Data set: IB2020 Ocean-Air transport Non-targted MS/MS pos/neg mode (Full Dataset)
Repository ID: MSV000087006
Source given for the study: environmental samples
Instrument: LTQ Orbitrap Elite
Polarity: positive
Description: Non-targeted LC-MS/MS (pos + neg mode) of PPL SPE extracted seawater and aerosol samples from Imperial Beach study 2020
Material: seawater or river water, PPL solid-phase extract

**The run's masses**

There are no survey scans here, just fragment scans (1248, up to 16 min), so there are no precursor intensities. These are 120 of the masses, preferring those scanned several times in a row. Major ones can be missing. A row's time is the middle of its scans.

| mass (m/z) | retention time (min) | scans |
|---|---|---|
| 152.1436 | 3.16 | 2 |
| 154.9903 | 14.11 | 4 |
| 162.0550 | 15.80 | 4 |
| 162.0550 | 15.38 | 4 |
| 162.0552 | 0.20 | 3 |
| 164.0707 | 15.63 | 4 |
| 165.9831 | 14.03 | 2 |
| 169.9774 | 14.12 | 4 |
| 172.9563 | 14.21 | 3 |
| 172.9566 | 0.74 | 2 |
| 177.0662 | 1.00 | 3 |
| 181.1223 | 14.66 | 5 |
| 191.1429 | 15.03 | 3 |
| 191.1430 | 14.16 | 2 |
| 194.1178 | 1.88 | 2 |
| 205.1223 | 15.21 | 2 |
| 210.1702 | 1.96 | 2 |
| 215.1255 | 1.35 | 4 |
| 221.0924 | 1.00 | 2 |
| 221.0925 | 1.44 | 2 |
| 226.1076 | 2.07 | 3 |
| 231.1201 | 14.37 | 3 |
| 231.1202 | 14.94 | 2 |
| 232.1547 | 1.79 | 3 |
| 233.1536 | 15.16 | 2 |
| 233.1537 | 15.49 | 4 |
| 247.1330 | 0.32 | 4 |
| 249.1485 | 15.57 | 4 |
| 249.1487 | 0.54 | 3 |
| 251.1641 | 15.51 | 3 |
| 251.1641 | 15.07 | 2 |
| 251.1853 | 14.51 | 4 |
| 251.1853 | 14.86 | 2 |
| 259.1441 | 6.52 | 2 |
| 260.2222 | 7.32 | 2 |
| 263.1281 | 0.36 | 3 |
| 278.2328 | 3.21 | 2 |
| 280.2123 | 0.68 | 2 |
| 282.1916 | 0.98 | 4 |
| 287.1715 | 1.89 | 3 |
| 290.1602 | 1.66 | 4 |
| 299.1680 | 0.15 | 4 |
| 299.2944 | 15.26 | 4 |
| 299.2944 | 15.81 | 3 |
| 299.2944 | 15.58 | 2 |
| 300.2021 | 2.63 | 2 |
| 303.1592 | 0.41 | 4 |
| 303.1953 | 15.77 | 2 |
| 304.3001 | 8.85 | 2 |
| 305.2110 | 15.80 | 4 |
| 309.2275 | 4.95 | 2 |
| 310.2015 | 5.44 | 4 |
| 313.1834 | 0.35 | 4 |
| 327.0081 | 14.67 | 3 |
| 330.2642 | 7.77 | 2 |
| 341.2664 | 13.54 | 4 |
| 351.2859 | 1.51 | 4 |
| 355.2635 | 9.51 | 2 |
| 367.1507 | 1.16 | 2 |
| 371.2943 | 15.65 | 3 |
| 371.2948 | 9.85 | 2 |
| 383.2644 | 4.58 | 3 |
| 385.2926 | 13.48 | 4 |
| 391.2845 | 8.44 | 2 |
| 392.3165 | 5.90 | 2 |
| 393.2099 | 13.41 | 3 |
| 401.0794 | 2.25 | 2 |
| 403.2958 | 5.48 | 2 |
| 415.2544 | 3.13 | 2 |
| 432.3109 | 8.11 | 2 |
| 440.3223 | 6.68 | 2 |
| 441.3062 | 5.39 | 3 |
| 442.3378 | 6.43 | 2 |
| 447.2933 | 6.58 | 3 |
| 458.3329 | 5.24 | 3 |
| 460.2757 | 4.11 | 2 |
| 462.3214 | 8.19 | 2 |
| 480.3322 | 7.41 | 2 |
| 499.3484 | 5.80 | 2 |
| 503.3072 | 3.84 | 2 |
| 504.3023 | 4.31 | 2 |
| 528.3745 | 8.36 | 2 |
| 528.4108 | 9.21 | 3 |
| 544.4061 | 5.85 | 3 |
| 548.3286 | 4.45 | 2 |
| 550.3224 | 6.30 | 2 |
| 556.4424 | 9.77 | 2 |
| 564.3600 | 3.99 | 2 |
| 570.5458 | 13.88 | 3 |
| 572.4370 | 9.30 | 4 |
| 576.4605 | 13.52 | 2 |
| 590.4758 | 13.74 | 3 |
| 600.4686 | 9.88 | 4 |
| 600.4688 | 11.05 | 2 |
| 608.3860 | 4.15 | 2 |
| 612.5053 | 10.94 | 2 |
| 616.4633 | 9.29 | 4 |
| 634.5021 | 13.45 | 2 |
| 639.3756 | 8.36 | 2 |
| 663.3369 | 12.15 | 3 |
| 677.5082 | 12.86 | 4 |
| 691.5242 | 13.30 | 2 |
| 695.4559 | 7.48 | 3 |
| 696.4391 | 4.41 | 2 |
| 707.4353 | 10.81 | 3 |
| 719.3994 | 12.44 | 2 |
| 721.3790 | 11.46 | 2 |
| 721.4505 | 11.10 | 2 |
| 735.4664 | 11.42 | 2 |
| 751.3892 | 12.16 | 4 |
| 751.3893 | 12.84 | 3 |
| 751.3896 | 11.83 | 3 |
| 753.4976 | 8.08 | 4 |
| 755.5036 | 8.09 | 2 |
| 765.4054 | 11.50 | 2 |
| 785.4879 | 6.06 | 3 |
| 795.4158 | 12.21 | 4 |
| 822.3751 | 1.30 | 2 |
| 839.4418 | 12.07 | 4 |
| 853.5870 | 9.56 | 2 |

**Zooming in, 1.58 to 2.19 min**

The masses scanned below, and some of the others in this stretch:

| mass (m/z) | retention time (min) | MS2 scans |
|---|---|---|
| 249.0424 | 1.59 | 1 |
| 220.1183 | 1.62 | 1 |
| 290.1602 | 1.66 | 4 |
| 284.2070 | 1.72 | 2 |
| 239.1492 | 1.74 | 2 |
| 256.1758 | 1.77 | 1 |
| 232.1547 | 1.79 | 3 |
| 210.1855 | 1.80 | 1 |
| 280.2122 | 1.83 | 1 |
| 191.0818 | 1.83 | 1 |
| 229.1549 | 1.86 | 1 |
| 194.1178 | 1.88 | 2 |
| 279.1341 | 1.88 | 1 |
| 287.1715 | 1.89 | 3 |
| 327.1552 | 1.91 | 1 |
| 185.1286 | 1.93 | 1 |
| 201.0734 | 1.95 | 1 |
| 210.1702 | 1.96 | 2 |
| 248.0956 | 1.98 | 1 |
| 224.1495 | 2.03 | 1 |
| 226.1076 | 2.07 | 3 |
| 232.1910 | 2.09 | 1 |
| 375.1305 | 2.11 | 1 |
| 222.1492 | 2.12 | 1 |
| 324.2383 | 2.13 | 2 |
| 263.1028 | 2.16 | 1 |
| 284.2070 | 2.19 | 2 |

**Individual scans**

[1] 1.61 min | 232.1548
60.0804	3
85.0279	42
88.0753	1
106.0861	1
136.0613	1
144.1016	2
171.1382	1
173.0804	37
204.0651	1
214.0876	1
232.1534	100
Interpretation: Assigned product ions: 173.0804 C8H13O4+, 144.1016 C7H14NO2+, 85.0279 C4H5O2+, 60.0804 C3H10N+. acylcarnitine; CAR 4:0; C11H21NO4; [M+H]+.

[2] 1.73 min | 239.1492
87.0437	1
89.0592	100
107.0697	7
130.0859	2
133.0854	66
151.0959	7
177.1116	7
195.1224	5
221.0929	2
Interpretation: Fragment formulas: 133.0854 C6H13O3+, 89.0592 C4H9O2+. Ion formula C10H23O6+; adduct and structure open. Class: Organooxygen compounds. Possibly formed in the source.

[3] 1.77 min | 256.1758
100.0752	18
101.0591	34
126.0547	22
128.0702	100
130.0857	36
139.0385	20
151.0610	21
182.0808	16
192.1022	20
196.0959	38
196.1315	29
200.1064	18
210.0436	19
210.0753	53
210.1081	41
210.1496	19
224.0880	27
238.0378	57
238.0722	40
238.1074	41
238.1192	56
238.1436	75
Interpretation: Ion formula C10H26NO6+; adduct and structure open. Another ion of the same compound would help confirm this.

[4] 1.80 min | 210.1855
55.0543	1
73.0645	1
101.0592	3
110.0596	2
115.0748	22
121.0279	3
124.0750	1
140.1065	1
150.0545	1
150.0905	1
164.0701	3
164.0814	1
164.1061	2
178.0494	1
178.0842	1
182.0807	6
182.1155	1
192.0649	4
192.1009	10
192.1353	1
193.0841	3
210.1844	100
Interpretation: Fragments with one fitting formula: 110.0596 C6H8NO+, 73.0645 C4H9O+.

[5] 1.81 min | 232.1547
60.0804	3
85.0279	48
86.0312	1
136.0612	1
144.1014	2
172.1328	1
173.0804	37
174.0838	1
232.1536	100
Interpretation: The precursor loses C3H9N (trimethylamine) to 173.0804. Characteristic ions: 85.0279 acylcarnitine marker, 60.0804 protonated trimethylamine. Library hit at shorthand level: CAR 4:0 | C11H21NO4 | [M+H]+. Belongs to acylcarnitine.

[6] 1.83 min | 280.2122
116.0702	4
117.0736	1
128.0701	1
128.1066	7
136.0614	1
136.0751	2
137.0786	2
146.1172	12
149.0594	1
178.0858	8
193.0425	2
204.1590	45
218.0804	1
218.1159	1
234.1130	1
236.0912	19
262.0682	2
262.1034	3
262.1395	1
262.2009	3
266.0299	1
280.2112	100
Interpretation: Fragment formulas: 204.1590 C10H22NO3+, 146.1172 C7H16NO2+. Ion C13H30NO5+, likely [M+H]+ of C13H29NO5; structure open.

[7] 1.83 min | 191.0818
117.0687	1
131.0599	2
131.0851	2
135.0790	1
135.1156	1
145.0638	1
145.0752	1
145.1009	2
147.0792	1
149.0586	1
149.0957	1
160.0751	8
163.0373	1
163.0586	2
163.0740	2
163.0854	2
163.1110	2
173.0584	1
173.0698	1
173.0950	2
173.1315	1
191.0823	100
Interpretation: Neutral losses: H2O to 173.0698, CO to 163.0854, CH2O2 to 145.0752, C2H4O2 to 131.0599. Fragments with one fitting formula: 145.0752 C9H9N2+, 145.0638 C10H9O+, 131.0599 C8H7N2+.

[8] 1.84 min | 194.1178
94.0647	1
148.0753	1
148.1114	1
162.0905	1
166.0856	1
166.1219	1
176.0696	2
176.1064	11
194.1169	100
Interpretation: Fragments: 176.1064 C11H14NO+, 148.1114 C10H14N+. Ion formula C11H16NO2+; adduct and structure open.

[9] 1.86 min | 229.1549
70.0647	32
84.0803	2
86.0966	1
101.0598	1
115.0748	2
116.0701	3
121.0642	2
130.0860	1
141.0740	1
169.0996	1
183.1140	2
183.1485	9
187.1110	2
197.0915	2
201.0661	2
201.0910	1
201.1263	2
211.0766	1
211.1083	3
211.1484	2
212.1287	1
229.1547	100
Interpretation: Neutral losses: CH2O2 to 183.1485. Fragment formulas: 183.1485 C10H19N2O+, 116.0701 C5H10NO2+, 115.0748 C6H11O2+, 70.0647 C4H8N+. Ion C11H21N2O3+, likely [M+H]+ of C11H20N2O3; structure open. Class: Carboxylic acids and derivatives.
Ranked candidates for C11H20N2O3 [M+H]+:
- Pro-ile, CCC(C)C(NC(=O)C1CCCN1)C(=O)O, p=0.19
- other, p=0.81

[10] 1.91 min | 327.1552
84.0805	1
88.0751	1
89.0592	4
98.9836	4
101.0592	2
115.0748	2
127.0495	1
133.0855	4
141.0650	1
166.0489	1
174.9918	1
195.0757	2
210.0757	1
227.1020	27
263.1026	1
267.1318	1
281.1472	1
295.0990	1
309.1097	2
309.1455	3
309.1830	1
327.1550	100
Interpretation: Peaks explained: 227.1020 C10H15N2O4+, 195.0757 C9H11N2O3+, 133.0855 C6H13O3+, 115.0748 C6H11O2+, 101.0592 C5H9O2+, 89.0592 C4H9O2+. Ion C15H23N2O6+, likely [M+H]+ of C15H22N2O6; structure open.

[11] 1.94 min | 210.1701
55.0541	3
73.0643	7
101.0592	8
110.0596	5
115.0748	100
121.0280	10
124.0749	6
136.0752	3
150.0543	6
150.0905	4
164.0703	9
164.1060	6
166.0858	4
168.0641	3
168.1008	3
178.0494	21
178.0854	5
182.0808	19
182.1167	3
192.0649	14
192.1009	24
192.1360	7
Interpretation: Ion formula probably C9H24NO4+. Another ion of the same compound would help confirm this.

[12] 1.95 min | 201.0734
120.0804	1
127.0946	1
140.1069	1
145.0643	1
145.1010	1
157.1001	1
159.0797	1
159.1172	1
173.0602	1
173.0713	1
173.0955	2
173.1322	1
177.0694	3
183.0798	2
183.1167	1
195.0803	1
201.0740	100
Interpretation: Not annotated.

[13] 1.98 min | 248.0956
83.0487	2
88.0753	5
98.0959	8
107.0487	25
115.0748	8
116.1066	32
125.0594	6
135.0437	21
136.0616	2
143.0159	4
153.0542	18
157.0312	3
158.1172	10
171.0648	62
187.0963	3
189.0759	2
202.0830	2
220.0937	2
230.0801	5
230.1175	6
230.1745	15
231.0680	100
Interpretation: Peaks explained: 231.0680 C10H15O4S+, 171.0648 C8H11O4+. Ion formula probably C10H18NO4S+.

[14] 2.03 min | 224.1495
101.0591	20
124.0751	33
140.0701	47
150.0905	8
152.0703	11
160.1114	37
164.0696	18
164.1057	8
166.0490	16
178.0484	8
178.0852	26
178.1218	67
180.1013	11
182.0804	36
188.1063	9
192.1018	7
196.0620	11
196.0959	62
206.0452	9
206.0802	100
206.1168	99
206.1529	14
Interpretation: Fragments with one fitting formula: 150.0905 C9H12NO+.

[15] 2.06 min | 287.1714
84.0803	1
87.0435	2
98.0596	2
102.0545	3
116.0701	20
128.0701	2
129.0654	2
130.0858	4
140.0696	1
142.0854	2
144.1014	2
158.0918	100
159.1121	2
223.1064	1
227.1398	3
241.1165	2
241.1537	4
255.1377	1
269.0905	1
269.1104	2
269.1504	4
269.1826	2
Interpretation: Fragments: 158.0918 C6H12N3O2+, 116.0701 C5H10NO2+. Ion C12H23N4O4+, likely [M+H]+ of C12H22N4O4; structure open. Class: Carboxylic acids and derivatives.

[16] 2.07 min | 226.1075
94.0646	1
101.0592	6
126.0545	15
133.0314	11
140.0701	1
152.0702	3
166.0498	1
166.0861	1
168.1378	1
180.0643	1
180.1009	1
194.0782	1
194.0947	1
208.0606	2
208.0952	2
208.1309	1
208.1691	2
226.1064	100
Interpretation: Neutral losses: H2O to 208.0952. Assigned product ions: 126.0545 C6H8NO2+, 101.0592 C5H9O2+. Ion C11H16NO4+, likely [M+H]+ of C11H15NO4; structure open.
Ranked candidates for C11H15NO4 [M+H]+:
- 5-(3-hydroxy-2-methyl-4-oxo-1-pyridinyl)pentanoic acid, Cc1c(O)c(=O)ccn1CCCCC(=O)O, p=0.13
- ethyl 3-(3-hydroxy-2-methyl-4-oxo-1-pyridinyl)propanoate, CCOC(=O)CCn1ccc(=O)c(O)c1C, p=0.07
- Cc1c(O)c(=O)ccn1C1CCC(CO)O1, p=0.04
- other, p=0.76

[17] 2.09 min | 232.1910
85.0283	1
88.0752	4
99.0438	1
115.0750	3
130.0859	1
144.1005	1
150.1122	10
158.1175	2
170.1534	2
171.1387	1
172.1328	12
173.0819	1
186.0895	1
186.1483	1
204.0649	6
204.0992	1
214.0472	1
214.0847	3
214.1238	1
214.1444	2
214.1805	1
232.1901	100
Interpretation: Peaks explained: 172.1328 C9H18NO2+, 150.1122 C6H16NO3+, 115.0750 C6H11O2+, 88.0752 C4H10NO+. Ion C12H26NO3+, likely [M+H]+ of C12H25NO3; structure open.

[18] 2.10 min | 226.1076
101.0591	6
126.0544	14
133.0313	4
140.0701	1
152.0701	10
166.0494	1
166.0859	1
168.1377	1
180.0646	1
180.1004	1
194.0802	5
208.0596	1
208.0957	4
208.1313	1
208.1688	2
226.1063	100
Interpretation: Peaks explained: 208.0957 C11H14NO3+, 194.0802 C10H12NO3+, 180.1004 C10H14NO2+, 152.0701 C8H10NO2+, 126.0544 C6H8NO2+, 101.0591 C5H9O2+. Ion C11H16NO4+, likely [M+H]+ of C11H15NO4; structure open.

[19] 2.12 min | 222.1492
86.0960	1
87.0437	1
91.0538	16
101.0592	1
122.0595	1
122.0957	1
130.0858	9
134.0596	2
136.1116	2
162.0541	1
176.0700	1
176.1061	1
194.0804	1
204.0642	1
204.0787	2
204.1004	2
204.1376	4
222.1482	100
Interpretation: Assigned product ions: 204.1376 C13H18NO+, 130.0858 C6H12NO2+, 91.0538 C7H7+. Ion formula C13H20NO2+; adduct and structure open.

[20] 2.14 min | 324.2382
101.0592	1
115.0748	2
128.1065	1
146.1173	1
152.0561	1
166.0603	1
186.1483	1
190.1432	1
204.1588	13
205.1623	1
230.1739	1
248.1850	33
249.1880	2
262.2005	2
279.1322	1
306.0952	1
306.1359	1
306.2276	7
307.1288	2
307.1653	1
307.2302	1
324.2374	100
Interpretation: Assigned product ions: 262.2005 C13H28NO4+, 248.1850 C12H26NO4+, 204.1588 C10H22NO3+. Ion C15H34NO6+, likely [M+H]+ of C15H33NO6; structure open. Class: Organonitrogen compounds.
Ranked candidates for C15H33NO6 [M+H]+:
- CC(O)COCCN(CCOCC(C)O)CCOCC(C)O, p=0.41
- OCCCOCCN(CCOCCCO)CCOCCCO, p=0.06
- other, p=0.53

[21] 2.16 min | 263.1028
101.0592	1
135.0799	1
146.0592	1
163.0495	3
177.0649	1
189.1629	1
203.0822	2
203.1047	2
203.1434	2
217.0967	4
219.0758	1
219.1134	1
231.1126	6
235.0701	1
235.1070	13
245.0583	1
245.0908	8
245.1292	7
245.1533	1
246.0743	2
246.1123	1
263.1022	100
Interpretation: Neutral losses: NH3 to 246.0743, H2O to 245.0908, CO to 235.1070, CH2O2 to 217.0967. Peaks explained: 246.0743 C13H12NO4+, 245.0908 C13H13N2O3+, 235.1070 C12H15N2O3+, 217.0967 C12H13N2O2+, 163.0495 C8H7N2O2+, 101.0592 C5H9O2+. Ion formula probably C13H15N2O4+.

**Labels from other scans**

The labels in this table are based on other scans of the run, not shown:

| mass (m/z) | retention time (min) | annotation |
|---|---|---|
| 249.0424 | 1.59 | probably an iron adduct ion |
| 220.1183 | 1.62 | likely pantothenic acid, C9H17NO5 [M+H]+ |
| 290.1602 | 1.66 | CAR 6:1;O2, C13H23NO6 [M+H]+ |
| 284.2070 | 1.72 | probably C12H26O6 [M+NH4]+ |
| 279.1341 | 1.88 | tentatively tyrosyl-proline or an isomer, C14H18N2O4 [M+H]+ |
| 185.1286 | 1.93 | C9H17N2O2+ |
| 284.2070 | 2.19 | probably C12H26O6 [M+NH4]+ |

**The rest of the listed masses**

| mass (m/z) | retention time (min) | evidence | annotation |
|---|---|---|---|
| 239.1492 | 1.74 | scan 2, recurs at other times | C10H23O6+ (perhaps background, or a peak's tail) |
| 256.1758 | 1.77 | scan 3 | probably C10H26NO6+, in a PEG-type series, so probably a contaminant |
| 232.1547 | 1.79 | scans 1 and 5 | CAR 4:0, C11H21NO4 [M+H]+ |
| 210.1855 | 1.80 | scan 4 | unassigned |
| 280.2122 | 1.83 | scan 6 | probably C13H29NO5 [M+H]+ |
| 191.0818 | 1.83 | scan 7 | unassigned |
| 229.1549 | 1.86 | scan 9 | probably C11H20N2O3 [M+H]+ |
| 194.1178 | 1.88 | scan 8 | C11H16NO2+ |
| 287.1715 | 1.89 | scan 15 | probably C12H22N4O4 [M+H]+ |
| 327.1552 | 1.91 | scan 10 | probably C15H22N2O6 [M+H]+ |
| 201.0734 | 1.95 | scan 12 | unassigned |
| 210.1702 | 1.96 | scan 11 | tentatively C9H24NO4+ |
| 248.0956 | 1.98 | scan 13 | tentatively C10H18NO4S+ |
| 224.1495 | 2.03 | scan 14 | unassigned |
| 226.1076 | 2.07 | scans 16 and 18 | probably C11H15NO4 [M+H]+ |
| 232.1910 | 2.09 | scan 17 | probably C12H25NO3 [M+H]+ |
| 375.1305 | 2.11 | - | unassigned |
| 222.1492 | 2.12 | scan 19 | C13H20NO2+ |
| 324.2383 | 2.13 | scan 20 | probably C15H33NO6 [M+H]+ |
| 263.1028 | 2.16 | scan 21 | tentatively C13H15N2O4+ |